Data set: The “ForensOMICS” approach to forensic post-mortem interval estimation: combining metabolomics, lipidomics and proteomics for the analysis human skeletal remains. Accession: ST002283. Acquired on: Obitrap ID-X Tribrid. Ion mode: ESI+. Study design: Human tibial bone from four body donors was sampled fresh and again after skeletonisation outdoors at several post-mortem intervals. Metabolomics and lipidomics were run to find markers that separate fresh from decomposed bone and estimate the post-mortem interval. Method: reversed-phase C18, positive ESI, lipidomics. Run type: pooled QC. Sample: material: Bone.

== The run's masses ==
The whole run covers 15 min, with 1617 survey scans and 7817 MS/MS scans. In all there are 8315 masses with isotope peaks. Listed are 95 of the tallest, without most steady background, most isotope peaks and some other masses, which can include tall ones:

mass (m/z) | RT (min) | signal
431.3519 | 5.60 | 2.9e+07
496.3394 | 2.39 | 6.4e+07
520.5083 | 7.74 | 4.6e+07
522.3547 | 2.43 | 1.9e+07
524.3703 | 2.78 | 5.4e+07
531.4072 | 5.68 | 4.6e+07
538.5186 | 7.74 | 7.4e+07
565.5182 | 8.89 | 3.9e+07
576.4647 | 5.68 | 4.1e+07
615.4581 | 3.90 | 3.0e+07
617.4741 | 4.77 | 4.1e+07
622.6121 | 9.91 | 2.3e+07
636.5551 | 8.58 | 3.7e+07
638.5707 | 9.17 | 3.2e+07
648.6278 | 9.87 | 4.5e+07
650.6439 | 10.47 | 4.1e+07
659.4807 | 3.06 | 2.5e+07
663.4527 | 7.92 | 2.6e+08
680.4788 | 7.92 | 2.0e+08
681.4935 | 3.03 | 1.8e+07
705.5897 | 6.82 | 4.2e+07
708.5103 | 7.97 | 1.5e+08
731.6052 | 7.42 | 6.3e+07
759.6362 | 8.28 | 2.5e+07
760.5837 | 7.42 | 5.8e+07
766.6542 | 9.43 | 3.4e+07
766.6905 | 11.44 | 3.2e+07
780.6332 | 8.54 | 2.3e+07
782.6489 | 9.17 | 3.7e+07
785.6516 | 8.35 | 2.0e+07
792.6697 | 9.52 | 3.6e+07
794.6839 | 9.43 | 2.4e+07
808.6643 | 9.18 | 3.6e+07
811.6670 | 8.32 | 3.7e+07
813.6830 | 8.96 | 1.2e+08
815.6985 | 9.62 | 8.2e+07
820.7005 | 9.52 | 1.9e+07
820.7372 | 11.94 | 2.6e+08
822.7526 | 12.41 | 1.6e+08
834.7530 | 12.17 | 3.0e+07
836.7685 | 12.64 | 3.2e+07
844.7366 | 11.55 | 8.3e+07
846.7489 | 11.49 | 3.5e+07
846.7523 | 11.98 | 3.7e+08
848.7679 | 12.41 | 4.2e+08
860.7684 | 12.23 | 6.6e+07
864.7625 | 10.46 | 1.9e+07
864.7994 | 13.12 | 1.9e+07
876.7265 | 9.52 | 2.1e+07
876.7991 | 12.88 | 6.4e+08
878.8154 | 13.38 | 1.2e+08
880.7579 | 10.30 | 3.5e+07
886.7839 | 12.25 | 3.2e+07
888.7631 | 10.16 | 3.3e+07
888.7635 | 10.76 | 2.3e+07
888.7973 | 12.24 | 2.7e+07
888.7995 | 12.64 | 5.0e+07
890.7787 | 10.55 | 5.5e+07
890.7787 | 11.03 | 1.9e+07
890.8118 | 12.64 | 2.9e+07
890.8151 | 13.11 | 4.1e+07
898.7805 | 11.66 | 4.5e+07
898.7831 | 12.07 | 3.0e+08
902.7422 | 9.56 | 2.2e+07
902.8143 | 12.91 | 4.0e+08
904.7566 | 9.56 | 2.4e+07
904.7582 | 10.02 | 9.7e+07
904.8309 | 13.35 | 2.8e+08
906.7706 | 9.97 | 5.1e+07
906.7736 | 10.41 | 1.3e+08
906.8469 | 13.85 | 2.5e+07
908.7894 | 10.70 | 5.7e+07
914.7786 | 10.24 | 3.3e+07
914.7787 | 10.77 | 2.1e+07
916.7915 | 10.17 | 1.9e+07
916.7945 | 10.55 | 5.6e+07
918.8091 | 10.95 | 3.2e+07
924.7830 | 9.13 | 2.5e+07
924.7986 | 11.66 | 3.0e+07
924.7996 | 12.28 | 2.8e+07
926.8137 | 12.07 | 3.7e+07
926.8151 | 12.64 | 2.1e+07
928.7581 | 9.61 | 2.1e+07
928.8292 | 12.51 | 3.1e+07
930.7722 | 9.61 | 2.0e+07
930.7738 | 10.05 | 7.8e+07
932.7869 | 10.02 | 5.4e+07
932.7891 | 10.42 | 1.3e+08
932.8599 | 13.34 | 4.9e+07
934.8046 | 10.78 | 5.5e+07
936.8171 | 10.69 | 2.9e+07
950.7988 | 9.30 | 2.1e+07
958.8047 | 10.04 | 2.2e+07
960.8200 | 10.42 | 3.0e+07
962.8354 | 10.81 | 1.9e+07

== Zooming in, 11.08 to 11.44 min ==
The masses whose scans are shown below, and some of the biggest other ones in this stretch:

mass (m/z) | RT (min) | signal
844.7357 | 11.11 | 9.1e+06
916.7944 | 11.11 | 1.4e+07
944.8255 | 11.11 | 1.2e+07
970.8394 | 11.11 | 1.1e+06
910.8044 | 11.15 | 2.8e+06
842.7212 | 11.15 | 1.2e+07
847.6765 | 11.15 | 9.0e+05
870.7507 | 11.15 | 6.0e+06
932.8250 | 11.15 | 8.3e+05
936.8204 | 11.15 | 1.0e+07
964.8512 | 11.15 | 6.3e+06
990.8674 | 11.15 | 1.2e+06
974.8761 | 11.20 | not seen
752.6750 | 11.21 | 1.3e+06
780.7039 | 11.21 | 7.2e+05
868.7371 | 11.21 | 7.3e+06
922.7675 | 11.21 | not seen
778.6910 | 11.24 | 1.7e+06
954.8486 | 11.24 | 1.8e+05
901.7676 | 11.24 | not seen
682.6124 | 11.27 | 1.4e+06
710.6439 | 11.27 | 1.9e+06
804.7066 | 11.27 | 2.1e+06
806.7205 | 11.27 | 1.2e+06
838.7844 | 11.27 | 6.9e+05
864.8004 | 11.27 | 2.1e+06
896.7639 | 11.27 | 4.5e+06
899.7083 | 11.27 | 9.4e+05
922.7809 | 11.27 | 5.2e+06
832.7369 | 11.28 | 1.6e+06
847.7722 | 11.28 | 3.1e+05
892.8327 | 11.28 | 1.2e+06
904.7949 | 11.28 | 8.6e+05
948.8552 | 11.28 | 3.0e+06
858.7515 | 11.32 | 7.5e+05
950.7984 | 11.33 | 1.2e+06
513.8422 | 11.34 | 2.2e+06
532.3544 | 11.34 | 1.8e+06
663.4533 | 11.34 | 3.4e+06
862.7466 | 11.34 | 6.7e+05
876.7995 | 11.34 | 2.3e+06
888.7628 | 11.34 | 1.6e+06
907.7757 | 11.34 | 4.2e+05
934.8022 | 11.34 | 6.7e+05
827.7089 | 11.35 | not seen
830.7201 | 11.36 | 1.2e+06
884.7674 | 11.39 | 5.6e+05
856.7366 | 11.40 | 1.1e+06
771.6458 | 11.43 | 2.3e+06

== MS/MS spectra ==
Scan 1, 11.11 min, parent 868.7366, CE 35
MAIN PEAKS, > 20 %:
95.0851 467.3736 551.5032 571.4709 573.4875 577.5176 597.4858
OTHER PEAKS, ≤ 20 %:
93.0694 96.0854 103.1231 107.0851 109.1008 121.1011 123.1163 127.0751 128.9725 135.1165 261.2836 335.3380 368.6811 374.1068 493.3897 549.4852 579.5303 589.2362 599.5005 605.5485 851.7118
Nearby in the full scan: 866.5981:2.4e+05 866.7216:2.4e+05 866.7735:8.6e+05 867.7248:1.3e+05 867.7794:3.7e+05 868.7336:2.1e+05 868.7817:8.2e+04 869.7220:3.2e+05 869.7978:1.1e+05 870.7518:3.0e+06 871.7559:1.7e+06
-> Tentative composition C55H98NO6+.
Assigned peaks: 851.7118 C55H95O6+ | 605.5485 C39H73O4+ | 599.5005 C39H67O4+ | 597.4858 C39H65O4+ | 577.5176 C37H69O4+ | 573.4875 C37H65O4+ | 571.4709 C37H63O4+ | 551.5032 C35H67O4+ | 549.4852 C35H65O4+ | 493.3897 C33H51NO2+• | 467.3736 C31H49NO2+• | 135.1165 C10H15+ | 127.0751 C7H11O2+ | 123.1163 C9H15+ | 121.1011 C9H13+ | 109.1008 C8H13+ | 107.0851 C8H11+ | 95.0851 C7H11+ | 93.0694 C7H9+

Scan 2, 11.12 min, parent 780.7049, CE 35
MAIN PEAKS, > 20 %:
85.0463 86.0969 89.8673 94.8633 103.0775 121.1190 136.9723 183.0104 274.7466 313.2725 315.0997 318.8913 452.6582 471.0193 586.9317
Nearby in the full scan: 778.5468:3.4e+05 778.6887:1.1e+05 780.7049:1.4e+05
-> Tentative composition C48H94NO6+. A better scan would help confirm this. Some main peaks are unassigned, so the spectrum may be mixed.

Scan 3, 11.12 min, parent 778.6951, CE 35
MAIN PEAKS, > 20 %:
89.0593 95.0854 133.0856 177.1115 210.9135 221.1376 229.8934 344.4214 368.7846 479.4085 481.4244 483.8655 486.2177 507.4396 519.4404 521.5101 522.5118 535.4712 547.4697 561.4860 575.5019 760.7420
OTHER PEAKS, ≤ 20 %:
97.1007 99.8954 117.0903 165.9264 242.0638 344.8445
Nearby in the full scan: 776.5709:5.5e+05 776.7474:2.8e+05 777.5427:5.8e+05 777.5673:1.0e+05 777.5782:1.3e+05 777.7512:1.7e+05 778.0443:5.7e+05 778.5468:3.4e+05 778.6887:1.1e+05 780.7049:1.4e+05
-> By mass alone: 133.0856 C6H13O3+, 117.0903 C6H13O2+, 97.1007 C7H13+, 95.0854 C7H11+, 89.0593 C4H9O2+. The spectrum may be mixed.

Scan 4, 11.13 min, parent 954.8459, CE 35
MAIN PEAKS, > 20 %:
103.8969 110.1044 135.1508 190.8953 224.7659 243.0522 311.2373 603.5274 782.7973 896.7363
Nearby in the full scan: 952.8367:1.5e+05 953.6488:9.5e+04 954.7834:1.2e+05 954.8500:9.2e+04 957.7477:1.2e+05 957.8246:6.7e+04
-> Tentative composition C61H112NO6+. The spectrum may be mixed.

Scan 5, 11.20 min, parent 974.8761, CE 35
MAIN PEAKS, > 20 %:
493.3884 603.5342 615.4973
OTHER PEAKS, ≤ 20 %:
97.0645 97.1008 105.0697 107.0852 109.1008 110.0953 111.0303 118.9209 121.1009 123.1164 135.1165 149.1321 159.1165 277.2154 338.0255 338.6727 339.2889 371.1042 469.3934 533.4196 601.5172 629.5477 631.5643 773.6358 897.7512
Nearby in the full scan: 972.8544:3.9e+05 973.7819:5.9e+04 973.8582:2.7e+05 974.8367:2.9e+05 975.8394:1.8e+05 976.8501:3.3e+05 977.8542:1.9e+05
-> By mass alone: 159.1165 C12H15+, 149.1321 C11H17+, 135.1165 C10H15+, 121.1009 C9H13+, 109.1008 C8H13+, 107.0852 C8H11+, 97.1008 C7H13+.

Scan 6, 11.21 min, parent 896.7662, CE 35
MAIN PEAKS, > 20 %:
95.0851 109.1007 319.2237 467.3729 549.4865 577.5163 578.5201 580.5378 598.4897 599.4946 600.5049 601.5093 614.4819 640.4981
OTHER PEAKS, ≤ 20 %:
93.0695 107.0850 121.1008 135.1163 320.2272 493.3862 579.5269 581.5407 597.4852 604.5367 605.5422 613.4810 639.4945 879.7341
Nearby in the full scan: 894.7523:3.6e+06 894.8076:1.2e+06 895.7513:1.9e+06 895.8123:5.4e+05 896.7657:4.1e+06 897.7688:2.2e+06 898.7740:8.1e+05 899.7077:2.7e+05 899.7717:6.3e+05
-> Tentative composition C57H102NO6+.

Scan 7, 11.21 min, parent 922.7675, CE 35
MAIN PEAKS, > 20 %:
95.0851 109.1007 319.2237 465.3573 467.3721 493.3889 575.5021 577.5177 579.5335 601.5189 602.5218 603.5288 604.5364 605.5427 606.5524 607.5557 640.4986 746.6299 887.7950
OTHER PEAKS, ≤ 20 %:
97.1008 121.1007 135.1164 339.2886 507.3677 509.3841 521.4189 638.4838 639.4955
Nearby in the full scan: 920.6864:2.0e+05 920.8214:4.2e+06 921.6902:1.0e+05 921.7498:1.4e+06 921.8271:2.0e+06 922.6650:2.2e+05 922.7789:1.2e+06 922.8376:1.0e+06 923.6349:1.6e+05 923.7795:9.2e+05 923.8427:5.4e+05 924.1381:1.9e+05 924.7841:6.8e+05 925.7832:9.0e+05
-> Tentative composition C55H104NO9+. The call may need more than this one scan.

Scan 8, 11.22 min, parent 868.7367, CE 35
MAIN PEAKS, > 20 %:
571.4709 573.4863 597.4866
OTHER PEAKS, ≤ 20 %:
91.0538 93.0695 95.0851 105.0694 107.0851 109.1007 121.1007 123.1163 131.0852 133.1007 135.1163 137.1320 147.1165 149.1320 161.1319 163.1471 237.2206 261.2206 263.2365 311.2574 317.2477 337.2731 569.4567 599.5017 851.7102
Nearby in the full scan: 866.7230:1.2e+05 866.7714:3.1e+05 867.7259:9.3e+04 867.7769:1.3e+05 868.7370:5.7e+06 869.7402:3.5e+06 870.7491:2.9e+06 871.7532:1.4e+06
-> Level 3: TG 52:6 | C55H94O6 | [M+NH4]+.
Assigned peaks: 851.7102 C55H95O6+ | 599.5017 C39H67O4+ | 597.4866 C39H65O4+ | 573.4863 C37H65O4+ | 571.4709 C37H63O4+ | 569.4567 C37H61O4+ | 337.2731 C21H37O3+ | 311.2574 C19H35O3+ | 263.2365 C18H31O+ | 261.2206 C18H29O+ | 237.2206 C16H29O+ | 149.1320 C11H17+ | 135.1163 C10H15+ | 133.1007 C10H13+ | 123.1163 C9H15+ | 121.1007 C9H13+ | 109.1007 C8H13+ | 107.0851 C8H11+ | 105.0694 C8H9+ | 95.0851 C7H11+ | 93.0695 C7H9+ | 91.0538 C7H7+

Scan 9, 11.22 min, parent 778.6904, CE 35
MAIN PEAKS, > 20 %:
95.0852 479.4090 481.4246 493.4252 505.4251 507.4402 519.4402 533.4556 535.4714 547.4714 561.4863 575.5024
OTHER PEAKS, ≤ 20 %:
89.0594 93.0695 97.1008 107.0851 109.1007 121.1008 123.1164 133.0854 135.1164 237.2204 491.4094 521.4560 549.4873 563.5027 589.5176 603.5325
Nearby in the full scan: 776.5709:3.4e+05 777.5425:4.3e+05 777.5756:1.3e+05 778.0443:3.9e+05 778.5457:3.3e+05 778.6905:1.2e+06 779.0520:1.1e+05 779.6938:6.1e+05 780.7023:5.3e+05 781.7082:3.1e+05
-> triacylglycerol; TG 45:2; C48H88O6; [M+NH4]+.
Assigned peaks: 603.5325 C39H71O4+ | 589.5176 C38H69O4+ | 575.5024 C37H67O4+ | 563.5027 C36H67O4+ | 561.4863 C36H65O4+ | 549.4873 C35H65O4+ | 547.4714 C35H63O4+ | 535.4714 C34H63O4+ | 533.4556 C34H61O4+ | 521.4560 C33H61O4+ | 519.4402 C33H59O4+ | 507.4402 C32H59O4+ | 505.4251 C32H57O4+ | 493.4252 C31H57O4+ | 491.4094 C31H55O4+ | 481.4246 C30H57O4+ | 479.4090 C30H55O4+ | 237.2204 C16H29O+ | 135.1164 C10H15+ | 123.1164 C9H15+ | 121.1008 C9H13+ | 109.1007 C8H13+ | 107.0851 C8H11+ | 97.1008 C7H13+ | 95.0852 C7H11+ | 93.0695 C7H9+

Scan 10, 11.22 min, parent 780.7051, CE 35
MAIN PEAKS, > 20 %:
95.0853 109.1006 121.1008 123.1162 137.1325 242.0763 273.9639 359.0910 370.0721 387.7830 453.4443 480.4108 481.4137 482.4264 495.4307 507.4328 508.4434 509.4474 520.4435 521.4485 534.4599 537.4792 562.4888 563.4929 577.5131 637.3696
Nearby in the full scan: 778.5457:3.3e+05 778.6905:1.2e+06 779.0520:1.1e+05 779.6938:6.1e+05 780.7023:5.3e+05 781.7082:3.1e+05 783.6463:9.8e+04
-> The ion is C48H94NO6+.

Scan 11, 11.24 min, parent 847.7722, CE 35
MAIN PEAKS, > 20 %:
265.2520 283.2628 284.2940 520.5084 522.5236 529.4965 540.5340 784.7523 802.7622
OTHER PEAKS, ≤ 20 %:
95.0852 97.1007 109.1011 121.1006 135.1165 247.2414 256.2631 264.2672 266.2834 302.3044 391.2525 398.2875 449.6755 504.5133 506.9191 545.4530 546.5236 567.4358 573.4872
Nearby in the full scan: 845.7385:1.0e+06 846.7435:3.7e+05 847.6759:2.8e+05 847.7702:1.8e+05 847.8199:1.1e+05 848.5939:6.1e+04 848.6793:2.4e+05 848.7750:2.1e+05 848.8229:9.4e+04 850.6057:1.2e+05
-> Tentative composition C54H103O6+. A better scan would help confirm this. The spectrum may be mixed.

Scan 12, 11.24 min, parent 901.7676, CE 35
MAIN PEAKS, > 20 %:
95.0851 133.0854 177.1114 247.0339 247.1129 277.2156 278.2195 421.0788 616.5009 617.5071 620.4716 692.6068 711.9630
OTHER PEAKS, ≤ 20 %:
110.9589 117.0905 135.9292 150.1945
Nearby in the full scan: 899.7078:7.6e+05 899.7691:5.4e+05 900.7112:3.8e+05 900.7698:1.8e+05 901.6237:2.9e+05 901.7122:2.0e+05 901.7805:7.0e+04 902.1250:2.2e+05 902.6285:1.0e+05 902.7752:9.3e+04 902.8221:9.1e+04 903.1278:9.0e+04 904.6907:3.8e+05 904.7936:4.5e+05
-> By mass alone: 133.0854 C6H13O3+, 117.0905 C6H13O2+, 95.0851 C7H11+.

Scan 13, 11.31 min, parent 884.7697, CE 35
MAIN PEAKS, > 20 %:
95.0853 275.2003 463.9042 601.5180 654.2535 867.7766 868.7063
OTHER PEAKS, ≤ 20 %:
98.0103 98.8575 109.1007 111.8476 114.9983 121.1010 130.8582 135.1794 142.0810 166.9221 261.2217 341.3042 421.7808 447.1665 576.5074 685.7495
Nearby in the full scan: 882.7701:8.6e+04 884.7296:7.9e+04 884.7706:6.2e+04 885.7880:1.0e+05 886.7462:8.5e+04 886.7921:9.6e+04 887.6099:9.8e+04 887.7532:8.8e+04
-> C56H102NO6+; most likely C56H98O6 as [M+NH4]+. No structure assigned. The spectrum may be mixed.

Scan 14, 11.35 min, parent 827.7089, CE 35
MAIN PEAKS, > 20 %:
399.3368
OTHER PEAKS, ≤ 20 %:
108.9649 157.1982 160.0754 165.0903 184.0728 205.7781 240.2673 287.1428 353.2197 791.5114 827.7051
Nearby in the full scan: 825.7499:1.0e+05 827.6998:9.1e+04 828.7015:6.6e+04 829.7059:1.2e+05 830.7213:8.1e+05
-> Tentative composition C53H95O6+. This ion alone may not settle the call. Some main peaks are unassigned, so the spectrum may be mixed.

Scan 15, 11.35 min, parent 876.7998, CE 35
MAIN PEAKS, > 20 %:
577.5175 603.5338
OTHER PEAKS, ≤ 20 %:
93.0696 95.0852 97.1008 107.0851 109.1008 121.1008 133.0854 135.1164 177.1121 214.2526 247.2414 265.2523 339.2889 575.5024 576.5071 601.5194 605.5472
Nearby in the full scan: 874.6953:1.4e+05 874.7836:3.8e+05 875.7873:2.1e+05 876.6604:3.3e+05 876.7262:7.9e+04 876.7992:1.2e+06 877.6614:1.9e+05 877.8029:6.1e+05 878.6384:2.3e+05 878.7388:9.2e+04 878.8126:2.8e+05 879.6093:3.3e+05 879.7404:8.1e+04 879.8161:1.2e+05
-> Lipid: TG 52:2 (C55H102O6, [M+NH4]+). Sum composition; the individual chains are not resolved.
Assigned peaks: 603.5338 C39H71O4+ | 577.5175 C37H69O4+ | 575.5024 C37H67O4+ | 265.2523 C18H33O+ | 135.1164 C10H15+ | 121.1008 C9H13+ | 109.1008 C8H13+ | 97.1008 C7H13+ | 95.0852 C7H11+

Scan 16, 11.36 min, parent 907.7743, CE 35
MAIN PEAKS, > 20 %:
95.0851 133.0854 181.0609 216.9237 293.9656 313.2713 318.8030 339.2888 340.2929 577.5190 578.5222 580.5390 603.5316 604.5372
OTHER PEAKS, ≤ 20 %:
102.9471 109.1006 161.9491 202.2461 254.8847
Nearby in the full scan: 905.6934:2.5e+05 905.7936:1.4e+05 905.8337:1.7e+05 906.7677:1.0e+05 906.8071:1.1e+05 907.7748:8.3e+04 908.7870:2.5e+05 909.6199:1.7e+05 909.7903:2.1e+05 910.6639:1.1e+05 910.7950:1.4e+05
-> The ion is C59H103O6+.

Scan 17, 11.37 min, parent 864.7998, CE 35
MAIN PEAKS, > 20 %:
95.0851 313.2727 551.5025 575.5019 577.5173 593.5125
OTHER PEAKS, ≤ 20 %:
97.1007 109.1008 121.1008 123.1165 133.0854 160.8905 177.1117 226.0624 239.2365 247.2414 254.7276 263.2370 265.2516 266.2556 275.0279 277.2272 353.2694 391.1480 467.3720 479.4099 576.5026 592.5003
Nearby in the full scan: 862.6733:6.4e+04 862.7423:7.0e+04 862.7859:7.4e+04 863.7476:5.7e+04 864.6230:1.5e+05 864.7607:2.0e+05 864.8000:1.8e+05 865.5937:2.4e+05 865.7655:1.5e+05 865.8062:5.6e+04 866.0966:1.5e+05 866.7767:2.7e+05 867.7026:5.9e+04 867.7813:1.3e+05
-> C54H106NO6+; most likely C54H102O6 as [M+NH4]+. No structure assigned. Class: Glycerolipids.
Assigned peaks: 593.5125 C37H69O5+ | 577.5173 C37H69O4+ | 551.5025 C35H67O4+ | 479.4099 C30H55O4+ | 467.3720 C28H51O5+ | 313.2727 C19H37O3+ | 265.2516 C18H33O+ | 263.2370 C18H31O+ | 247.2414 C18H31+ | 239.2365 C16H31O+ | 123.1165 C9H15+ | 121.1008 C9H13+ | 109.1008 C8H13+ | 97.1007 C7H13+ | 95.0851 C7H11+

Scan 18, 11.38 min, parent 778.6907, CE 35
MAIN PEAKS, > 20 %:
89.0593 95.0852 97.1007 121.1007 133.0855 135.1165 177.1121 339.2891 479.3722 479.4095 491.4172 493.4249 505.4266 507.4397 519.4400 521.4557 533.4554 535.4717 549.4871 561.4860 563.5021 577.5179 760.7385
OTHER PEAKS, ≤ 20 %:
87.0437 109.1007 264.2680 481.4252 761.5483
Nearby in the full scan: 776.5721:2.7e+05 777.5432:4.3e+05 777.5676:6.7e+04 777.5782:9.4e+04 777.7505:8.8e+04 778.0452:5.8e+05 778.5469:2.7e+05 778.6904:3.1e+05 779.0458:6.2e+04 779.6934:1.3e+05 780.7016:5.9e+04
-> The ion is C48H92NO6+. Class: Glycerolipids.
Assigned peaks: 577.5179 C37H69O4+ | 563.5021 C36H67O4+ | 561.4860 C36H65O4+ | 549.4871 C35H65O4+ | 535.4717 C34H63O4+ | 533.4554 C34H61O4+ | 521.4557 C33H61O4+ | 519.4400 C33H59O4+ | 507.4397 C32H59O4+ | 493.4249 C31H57O4+ | 481.4252 C30H57O4+ | 479.4095 C30H55O4+ | 479.3722 C29H51O5+ | 339.2891 C21H39O3+ | 264.2680 C18H34N+ | 135.1165 C10H15+ | 121.1007 C9H13+ | 109.1007 C8H13+ | 97.1007 C7H13+ | 95.0852 C7H11+ | 87.0437 C4H7O2+

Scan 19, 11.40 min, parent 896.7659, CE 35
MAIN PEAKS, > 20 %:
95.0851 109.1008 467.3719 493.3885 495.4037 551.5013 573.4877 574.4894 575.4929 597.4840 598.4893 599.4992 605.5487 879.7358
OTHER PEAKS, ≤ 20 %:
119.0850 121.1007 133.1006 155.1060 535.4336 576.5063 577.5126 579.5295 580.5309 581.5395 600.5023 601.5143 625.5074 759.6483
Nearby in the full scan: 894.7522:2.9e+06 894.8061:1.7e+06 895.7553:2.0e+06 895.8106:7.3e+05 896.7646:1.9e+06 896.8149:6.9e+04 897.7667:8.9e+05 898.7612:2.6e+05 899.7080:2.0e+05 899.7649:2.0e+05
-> Level 3: TG 54:6 | C57H98O6 | [M+NH4]+. Only the total of carbons and double bonds is known.
Assigned peaks: 759.6483 C48H87O6+ | 605.5487 C39H73O4+ | 599.4992 C39H67O4+ | 597.4840 C39H65O4+ | 573.4877 C37H65O4+ | 551.5013 C35H67O4+ | 535.4336 C33H59O5+ | 495.4037 C30H55O5+ | 493.3885 C30H53O5+ | 467.3719 C28H51O5+ | 155.1060 C9H15O2+ | 133.1006 C10H13+ | 121.1007 C9H13+ | 119.0850 C9H11+ | 109.1008 C8H13+ | 95.0851 C7H11+

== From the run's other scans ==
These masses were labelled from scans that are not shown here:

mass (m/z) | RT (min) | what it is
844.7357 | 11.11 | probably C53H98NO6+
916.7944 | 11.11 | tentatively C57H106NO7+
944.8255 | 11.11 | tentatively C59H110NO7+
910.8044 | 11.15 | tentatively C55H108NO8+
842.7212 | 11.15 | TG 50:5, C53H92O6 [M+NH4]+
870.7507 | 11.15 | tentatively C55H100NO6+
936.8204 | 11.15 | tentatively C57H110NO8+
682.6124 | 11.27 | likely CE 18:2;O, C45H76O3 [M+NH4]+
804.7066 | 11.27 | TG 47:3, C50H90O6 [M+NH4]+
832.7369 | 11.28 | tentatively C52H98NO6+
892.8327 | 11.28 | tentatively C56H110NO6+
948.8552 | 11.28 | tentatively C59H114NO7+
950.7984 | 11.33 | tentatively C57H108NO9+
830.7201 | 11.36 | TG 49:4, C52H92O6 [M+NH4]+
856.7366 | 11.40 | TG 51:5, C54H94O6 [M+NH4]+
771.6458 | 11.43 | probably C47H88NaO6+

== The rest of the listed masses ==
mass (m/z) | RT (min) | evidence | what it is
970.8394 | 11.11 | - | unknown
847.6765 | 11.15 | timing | probably [M+Na]+ of the molecule that gives 842.7212 (TG 50:5)
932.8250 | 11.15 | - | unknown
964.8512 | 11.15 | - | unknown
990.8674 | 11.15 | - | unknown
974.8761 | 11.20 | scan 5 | unknown
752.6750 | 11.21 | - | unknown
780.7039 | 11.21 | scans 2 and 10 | tentatively C48H94NO6+ (the spectrum may be mixed)
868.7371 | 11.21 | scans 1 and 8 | TG 52:6, C55H94O6 [M+NH4]+
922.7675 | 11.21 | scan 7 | tentatively C55H104NO9+ (not in the survey scan, so doubtful)
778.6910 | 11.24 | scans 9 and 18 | TG 45:2, C48H88O6 [M+NH4]+
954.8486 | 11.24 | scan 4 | tentatively C61H112NO6+ (the spectrum may be mixed)
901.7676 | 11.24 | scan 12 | unknown
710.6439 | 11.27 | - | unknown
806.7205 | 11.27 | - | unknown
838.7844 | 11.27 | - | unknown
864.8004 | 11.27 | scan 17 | probably C54H102O6 [M+NH4]+
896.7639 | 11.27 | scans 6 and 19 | TG 54:6, C57H98O6 [M+NH4]+
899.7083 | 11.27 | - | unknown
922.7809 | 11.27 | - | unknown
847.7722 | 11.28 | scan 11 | tentatively C54H103O6+ (the spectrum may be mixed)
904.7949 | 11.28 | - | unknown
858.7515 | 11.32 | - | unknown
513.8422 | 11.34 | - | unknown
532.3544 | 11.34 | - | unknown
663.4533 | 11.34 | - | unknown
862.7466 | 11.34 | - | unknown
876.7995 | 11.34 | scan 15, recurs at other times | TG 52:2, C55H102O6 [M+NH4]+ (perhaps background, or a peak's tail)
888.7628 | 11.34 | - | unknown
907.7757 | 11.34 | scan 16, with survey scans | probably an isotope peak of 906.7705, and not the ion that its scan alone suggests
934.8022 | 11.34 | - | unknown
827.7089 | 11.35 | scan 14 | tentatively C53H95O6+ (the spectrum may be mixed) (not in the survey scan, so doubtful)
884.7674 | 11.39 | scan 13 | probably C56H98O6 [M+NH4]+ (the spectrum may be mixed)

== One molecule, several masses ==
- At 11.15 min, 2 masses probably come from one molecule, TG 50:5 (C53H92O6): 842.7212 [M+NH4]+ and 847.6765 [M+Na]+.